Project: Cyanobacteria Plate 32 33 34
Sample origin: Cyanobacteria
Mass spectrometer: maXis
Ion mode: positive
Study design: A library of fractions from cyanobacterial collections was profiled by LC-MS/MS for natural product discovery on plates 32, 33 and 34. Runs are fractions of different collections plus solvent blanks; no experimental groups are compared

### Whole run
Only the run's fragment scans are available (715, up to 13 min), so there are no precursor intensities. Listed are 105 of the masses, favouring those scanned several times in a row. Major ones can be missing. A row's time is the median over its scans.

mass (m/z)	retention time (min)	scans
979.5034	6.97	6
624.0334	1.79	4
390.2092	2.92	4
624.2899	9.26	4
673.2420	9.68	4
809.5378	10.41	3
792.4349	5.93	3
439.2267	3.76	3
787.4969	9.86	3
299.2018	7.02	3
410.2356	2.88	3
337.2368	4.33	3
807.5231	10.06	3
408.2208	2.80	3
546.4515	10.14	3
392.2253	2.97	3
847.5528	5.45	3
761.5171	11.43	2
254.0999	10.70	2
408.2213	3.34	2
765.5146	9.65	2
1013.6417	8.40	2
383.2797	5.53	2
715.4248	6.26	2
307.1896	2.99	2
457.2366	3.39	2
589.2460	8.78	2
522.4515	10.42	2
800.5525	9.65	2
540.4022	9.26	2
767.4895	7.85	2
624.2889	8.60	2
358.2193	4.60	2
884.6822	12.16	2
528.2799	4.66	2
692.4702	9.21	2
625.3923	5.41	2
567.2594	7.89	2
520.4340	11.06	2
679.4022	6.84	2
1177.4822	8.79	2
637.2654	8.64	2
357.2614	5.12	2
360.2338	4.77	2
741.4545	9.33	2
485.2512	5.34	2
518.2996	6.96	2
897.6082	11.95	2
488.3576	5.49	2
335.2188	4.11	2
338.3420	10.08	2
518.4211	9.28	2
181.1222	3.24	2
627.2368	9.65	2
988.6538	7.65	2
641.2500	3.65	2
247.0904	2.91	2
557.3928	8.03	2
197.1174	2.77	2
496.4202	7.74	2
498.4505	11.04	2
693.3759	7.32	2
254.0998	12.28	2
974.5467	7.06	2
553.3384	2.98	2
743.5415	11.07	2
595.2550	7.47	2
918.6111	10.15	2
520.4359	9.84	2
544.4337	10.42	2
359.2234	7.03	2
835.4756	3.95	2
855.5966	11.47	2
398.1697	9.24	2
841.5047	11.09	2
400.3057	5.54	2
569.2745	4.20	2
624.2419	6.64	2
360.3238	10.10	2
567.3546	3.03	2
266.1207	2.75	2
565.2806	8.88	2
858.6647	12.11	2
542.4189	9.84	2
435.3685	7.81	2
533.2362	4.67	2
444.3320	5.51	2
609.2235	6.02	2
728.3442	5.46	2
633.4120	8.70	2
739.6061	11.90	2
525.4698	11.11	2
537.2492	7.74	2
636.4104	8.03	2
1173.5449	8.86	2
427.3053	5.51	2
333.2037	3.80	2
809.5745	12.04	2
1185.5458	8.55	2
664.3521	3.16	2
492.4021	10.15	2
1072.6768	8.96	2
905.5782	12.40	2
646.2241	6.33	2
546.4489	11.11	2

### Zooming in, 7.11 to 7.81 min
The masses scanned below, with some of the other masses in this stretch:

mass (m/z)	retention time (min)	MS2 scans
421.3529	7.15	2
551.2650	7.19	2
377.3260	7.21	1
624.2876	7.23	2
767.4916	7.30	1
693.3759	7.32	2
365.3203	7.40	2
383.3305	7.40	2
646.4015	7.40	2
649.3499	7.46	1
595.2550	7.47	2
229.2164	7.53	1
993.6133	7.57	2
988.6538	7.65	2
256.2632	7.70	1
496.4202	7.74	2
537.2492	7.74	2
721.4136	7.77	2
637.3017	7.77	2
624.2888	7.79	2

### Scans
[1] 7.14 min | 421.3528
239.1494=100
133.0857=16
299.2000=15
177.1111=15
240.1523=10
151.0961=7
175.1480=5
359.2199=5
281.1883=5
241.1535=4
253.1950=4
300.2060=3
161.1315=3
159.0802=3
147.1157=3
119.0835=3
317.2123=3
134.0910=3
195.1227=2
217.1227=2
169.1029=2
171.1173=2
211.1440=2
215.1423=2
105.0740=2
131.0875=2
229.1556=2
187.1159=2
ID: Ion C23H49O6+, likely [M+H]+ of C23H48O6; structure open. Confidence 0.85.
Chance of each structure for C23H48O6 [M+H]+:
  0.08 CCCCCCCCCCCC(C)OCCOCCOCCOCCOCCO (in silico)
  0.07 2-[2-[2-[2-(2-tridecoxyethoxy)ethoxy]ethoxy]ethoxy]ethanol, CCCCCCCCCCCCCOCCOCCOCCOCCOCCO
  0.04 CCCCCCCCCC(CCC)OCCOCCOCCOCCOCCO
  0.81 not listed
Peak assignments:
  239.1494 C10H23O6+
  175.1480 C13H19+
  151.0961 C6H15O4+

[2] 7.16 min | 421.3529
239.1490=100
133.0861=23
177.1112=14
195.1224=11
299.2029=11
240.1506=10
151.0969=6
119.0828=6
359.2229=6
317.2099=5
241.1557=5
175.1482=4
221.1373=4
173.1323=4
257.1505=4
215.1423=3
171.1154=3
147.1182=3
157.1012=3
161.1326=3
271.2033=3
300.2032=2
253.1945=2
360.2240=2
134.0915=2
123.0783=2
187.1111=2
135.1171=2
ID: Ion C23H49O6+, likely [M+H]+ of C23H48O6; structure open. Confidence 0.85.
Chance of each structure for C23H48O6 [M+H]+:
  0.08 CCCCCCCCCCCC(C)OCCOCCOCCOCCOCCO (in silico)
  0.07 2-[2-[2-[2-(2-tridecoxyethoxy)ethoxy]ethoxy]ethoxy]ethanol, CCCCCCCCCCCCCOCCOCCOCCOCCOCCO
  0.04 CCCCCCCCCC(CCC)OCCOCCOCCOCCOCCO
  0.81 not listed
Peak assignments:
  239.1490 C10H23O6+
  195.1224 C8H19O5+
  175.1482 C13H19+
  151.0969 C6H15O4+

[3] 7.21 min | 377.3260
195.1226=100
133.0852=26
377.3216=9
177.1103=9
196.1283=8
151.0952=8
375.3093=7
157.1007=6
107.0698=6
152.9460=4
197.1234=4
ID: [M+H]+ of C21H44O5; a weak lead is 2-[2-[2-(2-tridecoxyethoxy)ethoxy]ethoxy]ethanol, CCCCCCCCCCCCCOCCOCCOCCOCCO or something close to it. Confidence 0.56.
Peak assignments:
  377.3216 precursor
  195.1226 C8H19O5+
  107.0698 C4H11O3+

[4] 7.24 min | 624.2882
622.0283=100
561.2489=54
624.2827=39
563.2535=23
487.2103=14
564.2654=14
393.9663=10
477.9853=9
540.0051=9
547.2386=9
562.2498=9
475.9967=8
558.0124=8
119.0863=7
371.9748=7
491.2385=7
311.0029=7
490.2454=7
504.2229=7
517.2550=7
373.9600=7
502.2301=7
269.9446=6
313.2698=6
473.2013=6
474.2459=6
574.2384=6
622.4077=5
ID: Neutral losses: C2H4O2 to 564.2654. By mass alone: 119.0863 C9H11+. No confident formula. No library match.

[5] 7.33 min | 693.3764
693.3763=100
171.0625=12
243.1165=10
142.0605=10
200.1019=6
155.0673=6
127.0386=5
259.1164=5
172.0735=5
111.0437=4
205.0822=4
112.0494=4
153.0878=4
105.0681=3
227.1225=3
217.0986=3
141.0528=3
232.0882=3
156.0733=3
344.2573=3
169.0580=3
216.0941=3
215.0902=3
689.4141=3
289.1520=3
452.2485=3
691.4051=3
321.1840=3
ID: By mass alone: 142.0605 C5H8N3O2+, 112.0494 C4H6N3O+. No confident formula. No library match.

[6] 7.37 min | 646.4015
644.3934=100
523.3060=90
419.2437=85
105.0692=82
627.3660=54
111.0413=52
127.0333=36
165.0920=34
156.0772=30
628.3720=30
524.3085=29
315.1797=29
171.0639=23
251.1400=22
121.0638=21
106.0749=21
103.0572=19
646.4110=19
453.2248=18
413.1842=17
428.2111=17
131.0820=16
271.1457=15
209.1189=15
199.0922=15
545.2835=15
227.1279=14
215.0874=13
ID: By mass alone: 165.0920 C10H13O2+, 105.0692 C8H9+. No confident formula. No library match.

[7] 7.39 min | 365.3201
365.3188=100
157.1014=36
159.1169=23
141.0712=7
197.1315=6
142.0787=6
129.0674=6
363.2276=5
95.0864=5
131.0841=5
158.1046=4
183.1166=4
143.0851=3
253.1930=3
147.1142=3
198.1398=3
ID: Best ion formula, uncertain: C27H41+. Confidence 0.82.
Peak assignments:
  365.3188 precursor
  197.1315 C15H17+
  183.1166 C14H15+
  159.1169 C12H15+
  157.1014 C12H13+
  143.0851 C11H11+
  142.0787 C11H10+•
  95.0864 C7H11+

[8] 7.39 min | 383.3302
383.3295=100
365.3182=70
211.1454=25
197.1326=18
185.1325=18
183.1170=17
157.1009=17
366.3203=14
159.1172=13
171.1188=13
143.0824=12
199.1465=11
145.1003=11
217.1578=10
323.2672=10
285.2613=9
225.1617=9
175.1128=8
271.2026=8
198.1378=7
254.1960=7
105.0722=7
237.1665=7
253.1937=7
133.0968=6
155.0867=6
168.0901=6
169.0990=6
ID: The ion is C27H43O+. Confidence 1.00. Likely class: Steroids and steroid derivatives.
Chance of each structure:
  0.08 CC(C)CCCC(C)C1CC=C2C3=C(CCC21C)C1(C)CCC(O)CC1=CC3 as [M+H]+
  0.06 CC(C)CCCC(C)C1CCC2C3C(O)C=C4CC(O)CCC4(C)C3CC(O)C12C as [M+H-2H2O]+
  0.86 not listed
Peak assignments:
  383.3295 precursor
  365.3182 C27H41+ loss of H2O
  253.1937 C19H25+
  217.1578 C15H21O+
  197.1326 C15H17+
  185.1325 C14H17+
  183.1170 C14H15+
  175.1128 C12H15O+
  159.1172 C12H15+
  157.1009 C12H13+
  145.1003 C11H13+

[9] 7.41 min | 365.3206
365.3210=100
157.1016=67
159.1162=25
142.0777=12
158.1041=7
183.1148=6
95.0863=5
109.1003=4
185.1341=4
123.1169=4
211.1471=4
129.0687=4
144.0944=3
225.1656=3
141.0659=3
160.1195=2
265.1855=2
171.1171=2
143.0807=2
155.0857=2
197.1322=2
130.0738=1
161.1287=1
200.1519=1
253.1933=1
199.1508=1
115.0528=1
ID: Best ion formula, uncertain: C27H41+. Confidence 0.82.
Peak assignments:
  365.3210 precursor
  211.1471 C16H19+
  159.1162 C12H15+
  157.1016 C12H13+
  142.0777 C11H10+•
  123.1169 C9H15+
  109.1003 C8H13+
  95.0863 C7H11+

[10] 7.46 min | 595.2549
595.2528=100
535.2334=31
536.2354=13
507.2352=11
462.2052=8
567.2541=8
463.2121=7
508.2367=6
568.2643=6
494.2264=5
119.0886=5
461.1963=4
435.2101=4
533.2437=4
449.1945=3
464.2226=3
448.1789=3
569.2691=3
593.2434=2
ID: Best ion formula, uncertain: C34H35N4O6+. This scan alone may not settle the call. Confidence 0.78.
Chance of each structure for C34H34N4O6 [M+H]+:
  0.07 C=CC1=C(C)C(=O)N2CCc3c([nH]c(C=c4[nH]c5c(c4CCC(=O)O)CCC4=C(CC)C(=O)N=C4C=5)c3CCC(=O)O)C=C12
  0.05 C=C(O)c1c(C)c2[nH]c1=CC1=C(C)C(=C(C)O)C(=N1)C=C1N=C(C=C3N=C(C=2)C(C)=C3CCC(=O)O)C(CCC(=O)O)=C1C
  0.88 not listed
Peak assignments:
  595.2528 precursor
  535.2334 C32H31N4O4+ loss of C2H4O2
  508.2367 C32H32N2O4+•
  464.2226 C31H30NO3+
  463.2121 C29H27N4O2+
  448.1789 C32H22N3+

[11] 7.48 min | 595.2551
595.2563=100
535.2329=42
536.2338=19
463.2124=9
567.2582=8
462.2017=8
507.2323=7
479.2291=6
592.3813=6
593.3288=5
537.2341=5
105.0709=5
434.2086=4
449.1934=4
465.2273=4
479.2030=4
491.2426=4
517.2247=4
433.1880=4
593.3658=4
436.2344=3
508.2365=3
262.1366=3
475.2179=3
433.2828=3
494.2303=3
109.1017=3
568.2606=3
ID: Best ion formula, uncertain: C34H35N4O6+. This scan alone may not settle the call. Confidence 0.78.
Chance of each structure for C34H34N4O6 [M+H]+:
  0.07 C=CC1=C(C)C(=O)N2CCc3c([nH]c(C=c4[nH]c5c(c4CCC(=O)O)CCC4=C(CC)C(=O)N=C4C=5)c3CCC(=O)O)C=C12
  0.05 C=C(O)c1c(C)c2[nH]c1=CC1=C(C)C(=C(C)O)C(=N1)C=C1N=C(C=C3N=C(C=2)C(C)=C3CCC(=O)O)C(CCC(=O)O)=C1C
  0.88 not listed
Peak assignments:
  595.2563 precursor
  567.2582 C33H35N4O5+ loss of CO
  535.2329 C32H31N4O4+ loss of C2H4O2
  517.2247 C32H29N4O3+ loss of C2H6O3
  479.2291 C26H31N4O5+
  463.2124 C29H27N4O2+
  462.2017 C26H28N3O5+
  449.1934 C27H29O6+
  109.1017 C8H13+
  105.0709 C8H9+

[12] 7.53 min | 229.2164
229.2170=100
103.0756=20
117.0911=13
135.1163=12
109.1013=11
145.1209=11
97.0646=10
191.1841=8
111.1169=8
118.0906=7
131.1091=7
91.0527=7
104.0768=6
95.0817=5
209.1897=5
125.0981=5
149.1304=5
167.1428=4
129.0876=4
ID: Ion C14H29O2+, likely [M+H]+ of C14H28O2; structure open.

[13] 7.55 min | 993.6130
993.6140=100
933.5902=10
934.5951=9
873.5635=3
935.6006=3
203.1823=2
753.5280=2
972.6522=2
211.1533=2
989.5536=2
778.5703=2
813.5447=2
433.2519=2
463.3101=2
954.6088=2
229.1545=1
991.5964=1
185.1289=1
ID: Neutral losses: C2H4O2 to 933.5902, C6H12O6 to 813.5447. No confident formula. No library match.

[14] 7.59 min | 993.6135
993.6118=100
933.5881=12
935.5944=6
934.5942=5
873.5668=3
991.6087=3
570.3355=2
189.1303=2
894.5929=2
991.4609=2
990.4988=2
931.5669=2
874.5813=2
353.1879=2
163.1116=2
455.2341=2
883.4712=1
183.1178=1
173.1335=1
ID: Neutral losses: C2H4O2 to 933.5881. By mass alone: 173.1335 C13H17+. No confident formula. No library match.

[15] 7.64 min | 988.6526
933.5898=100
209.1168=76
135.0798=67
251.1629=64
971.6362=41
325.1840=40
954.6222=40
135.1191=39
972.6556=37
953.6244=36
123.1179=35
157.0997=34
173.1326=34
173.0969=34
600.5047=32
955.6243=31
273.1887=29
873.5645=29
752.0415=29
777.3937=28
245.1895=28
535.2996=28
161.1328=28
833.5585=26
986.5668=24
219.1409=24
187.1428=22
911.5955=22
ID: By mass alone: 173.1326 C13H17+, 161.1328 C12H17+. No confident formula. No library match.

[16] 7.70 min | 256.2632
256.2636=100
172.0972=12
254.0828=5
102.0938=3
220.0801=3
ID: Best ion formula, uncertain: C16H34NO+.

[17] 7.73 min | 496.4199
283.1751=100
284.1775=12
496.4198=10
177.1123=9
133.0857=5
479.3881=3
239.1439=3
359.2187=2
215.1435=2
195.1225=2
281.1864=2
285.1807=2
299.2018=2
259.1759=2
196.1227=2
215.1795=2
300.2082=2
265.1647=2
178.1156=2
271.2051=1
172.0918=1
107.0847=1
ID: Ion C26H58NO7+, likely [M+NH4]+ of C26H54O7; structure open. Confidence 0.96.
Chance of each structure for C26H54O7 [M+NH4]+:
  0.28 3,6,9,12,15,18-Hexaoxadotriacontan-1-ol, CCCCCCCCCCCCCCOCCOCCOCCOCCOCCOCCO
  0.05 CCCCCCCCCCCCC(C)OCCOCCOCCOCCOCCOCCO (in silico)
  0.67 not listed
Peak assignments:
  496.4198 precursor
  283.1751 C12H27O7+

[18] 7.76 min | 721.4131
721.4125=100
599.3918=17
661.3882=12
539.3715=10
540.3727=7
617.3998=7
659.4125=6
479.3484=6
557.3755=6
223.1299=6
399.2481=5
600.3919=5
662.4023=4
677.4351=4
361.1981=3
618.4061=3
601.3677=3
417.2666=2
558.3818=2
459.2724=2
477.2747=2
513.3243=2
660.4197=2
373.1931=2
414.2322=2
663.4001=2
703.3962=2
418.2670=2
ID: Ion C37H62NaO12+, likely [M+Na]+ of C37H62O12; structure open. Confidence 0.75.
Peak assignments:
  721.4125 precursor
  661.3882 C35H58NaO10+ loss of C2H4O2
  660.4197 C36H61NaO9+•
  659.4125 C36H60NaO9+ loss of CH2O3
  617.3998 C34H58NaO8+
  601.3677 C33H54NaO8+
  513.3243 C24H49O11+
  479.3484 C30H48NaO3+
  399.2481 C23H36NaO4+
  361.1981 C19H30NaO5+
  223.1299 C11H20NaO3+

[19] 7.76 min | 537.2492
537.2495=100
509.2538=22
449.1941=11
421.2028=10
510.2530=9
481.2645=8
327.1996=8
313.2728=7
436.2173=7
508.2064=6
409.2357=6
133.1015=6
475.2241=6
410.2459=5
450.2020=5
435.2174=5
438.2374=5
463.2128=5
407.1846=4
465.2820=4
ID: Neutral losses: CO to 509.2538. By mass alone: 133.1015 C10H13+. No confident formula. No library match.

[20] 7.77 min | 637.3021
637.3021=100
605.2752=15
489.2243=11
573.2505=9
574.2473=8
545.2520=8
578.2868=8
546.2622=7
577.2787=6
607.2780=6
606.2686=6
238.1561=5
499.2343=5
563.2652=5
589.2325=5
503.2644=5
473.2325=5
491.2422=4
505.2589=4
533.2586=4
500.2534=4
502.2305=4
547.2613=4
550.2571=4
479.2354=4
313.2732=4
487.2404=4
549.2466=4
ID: Ion C37H41N4O6+, likely [M+H]+ of C37H40N4O6; structure open. Confidence 0.79.
Chance of each structure for C37H40N4O6 [M+H]+:
  0.29 C=Cc1c(C)c2cc3nc(c(CC(=O)OC)c4nc(cc5[nH]c(cc1[nH]2)c(C)c5CC)C(C)=C4C(=O)OC)C(=CCC(=O)OC)C3C
  0.28 C=Cc1c(C)c2cc3[nH]c(cc4nc(c(CC(=O)OC)c5nc(cc1[nH]2)C(C)=C5C(=O)OC)C(CCC(=O)OC)C4C)c(C)c3C=C
  0.09 C=Cc1c2[nH]c(c1C)C=C1NC(=C3c4[nH]c(c(C)c4C(=O)C3C(=O)OC)C=c3[nH]c(c(C=O)c3CC)=C2)C(CCC(=O)OCC)C1C
  0.34 not listed
Peak assignments:
  637.3021 precursor
  605.2752 C36H37N4O5+ loss of CH4O
  577.2787 C35H37N4O4+ loss of C2H4O2
  574.2473 C36H34N2O5+•
  573.2505 C35H33N4O4+
  563.2652 C34H35N4O4+ loss of C3H6O2
  550.2571 C35H36NO5+ loss of C2H5N3O
  549.2466 C33H33N4O4+ loss of C4H8O2
  547.2613 C35H35N2O4+ loss of C2H6N2O2
  533.2586 C35H35NO4+•
  505.2589 C32H33N4O2+
  503.2644 C29H35N4O4+
  500.2534 C30H34N3O4+
  489.2243 C30H33O6+
  487.2404 C33H31N2O2+

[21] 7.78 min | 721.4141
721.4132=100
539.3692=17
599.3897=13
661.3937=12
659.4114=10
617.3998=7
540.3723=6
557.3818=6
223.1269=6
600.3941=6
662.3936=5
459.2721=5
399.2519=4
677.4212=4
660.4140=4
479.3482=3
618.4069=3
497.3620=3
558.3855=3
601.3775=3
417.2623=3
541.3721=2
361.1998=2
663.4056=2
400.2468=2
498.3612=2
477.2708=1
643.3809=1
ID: Ion C37H62NaO12+, likely [M+Na]+ of C37H62O12; structure open. Confidence 0.76.
Peak assignments:
  721.4132 precursor
  677.4212 C36H62NaO10+ loss of CO2
  659.4114 C36H60NaO9+ loss of CH2O3
  618.4069 C34H59NaO8+•
  617.3998 C34H58NaO8+
  479.3482 C30H48NaO3+
  477.2708 C23H41O10+
  400.2468 C21H36O7+•

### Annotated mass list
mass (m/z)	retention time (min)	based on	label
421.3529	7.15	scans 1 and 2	probably C23H48O6 [M+H]+
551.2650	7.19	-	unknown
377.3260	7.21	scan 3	tentatively 2-[2-[2-(2-tridecoxyethoxy)ethoxy]ethoxy]ethanol or an isomer, C21H44O5 [M+H]+, usually a lab contaminant
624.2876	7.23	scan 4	unknown
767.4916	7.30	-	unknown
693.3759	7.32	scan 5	unknown
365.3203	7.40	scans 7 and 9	tentatively C27H41+
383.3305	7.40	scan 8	C27H43O+
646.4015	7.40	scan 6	unknown
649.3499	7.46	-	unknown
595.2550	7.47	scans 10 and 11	tentatively C34H35N4O6+
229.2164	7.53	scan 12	probably C14H28O2 [M+H]+
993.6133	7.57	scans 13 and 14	unknown
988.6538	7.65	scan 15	unknown
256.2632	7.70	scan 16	tentatively C16H34NO+
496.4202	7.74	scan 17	probably C26H54O7 [M+NH4]+
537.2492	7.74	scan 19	unknown
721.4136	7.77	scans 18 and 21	probably C37H62O12 [M+Na]+
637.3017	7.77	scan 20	probably C37H40N4O6 [M+H]+
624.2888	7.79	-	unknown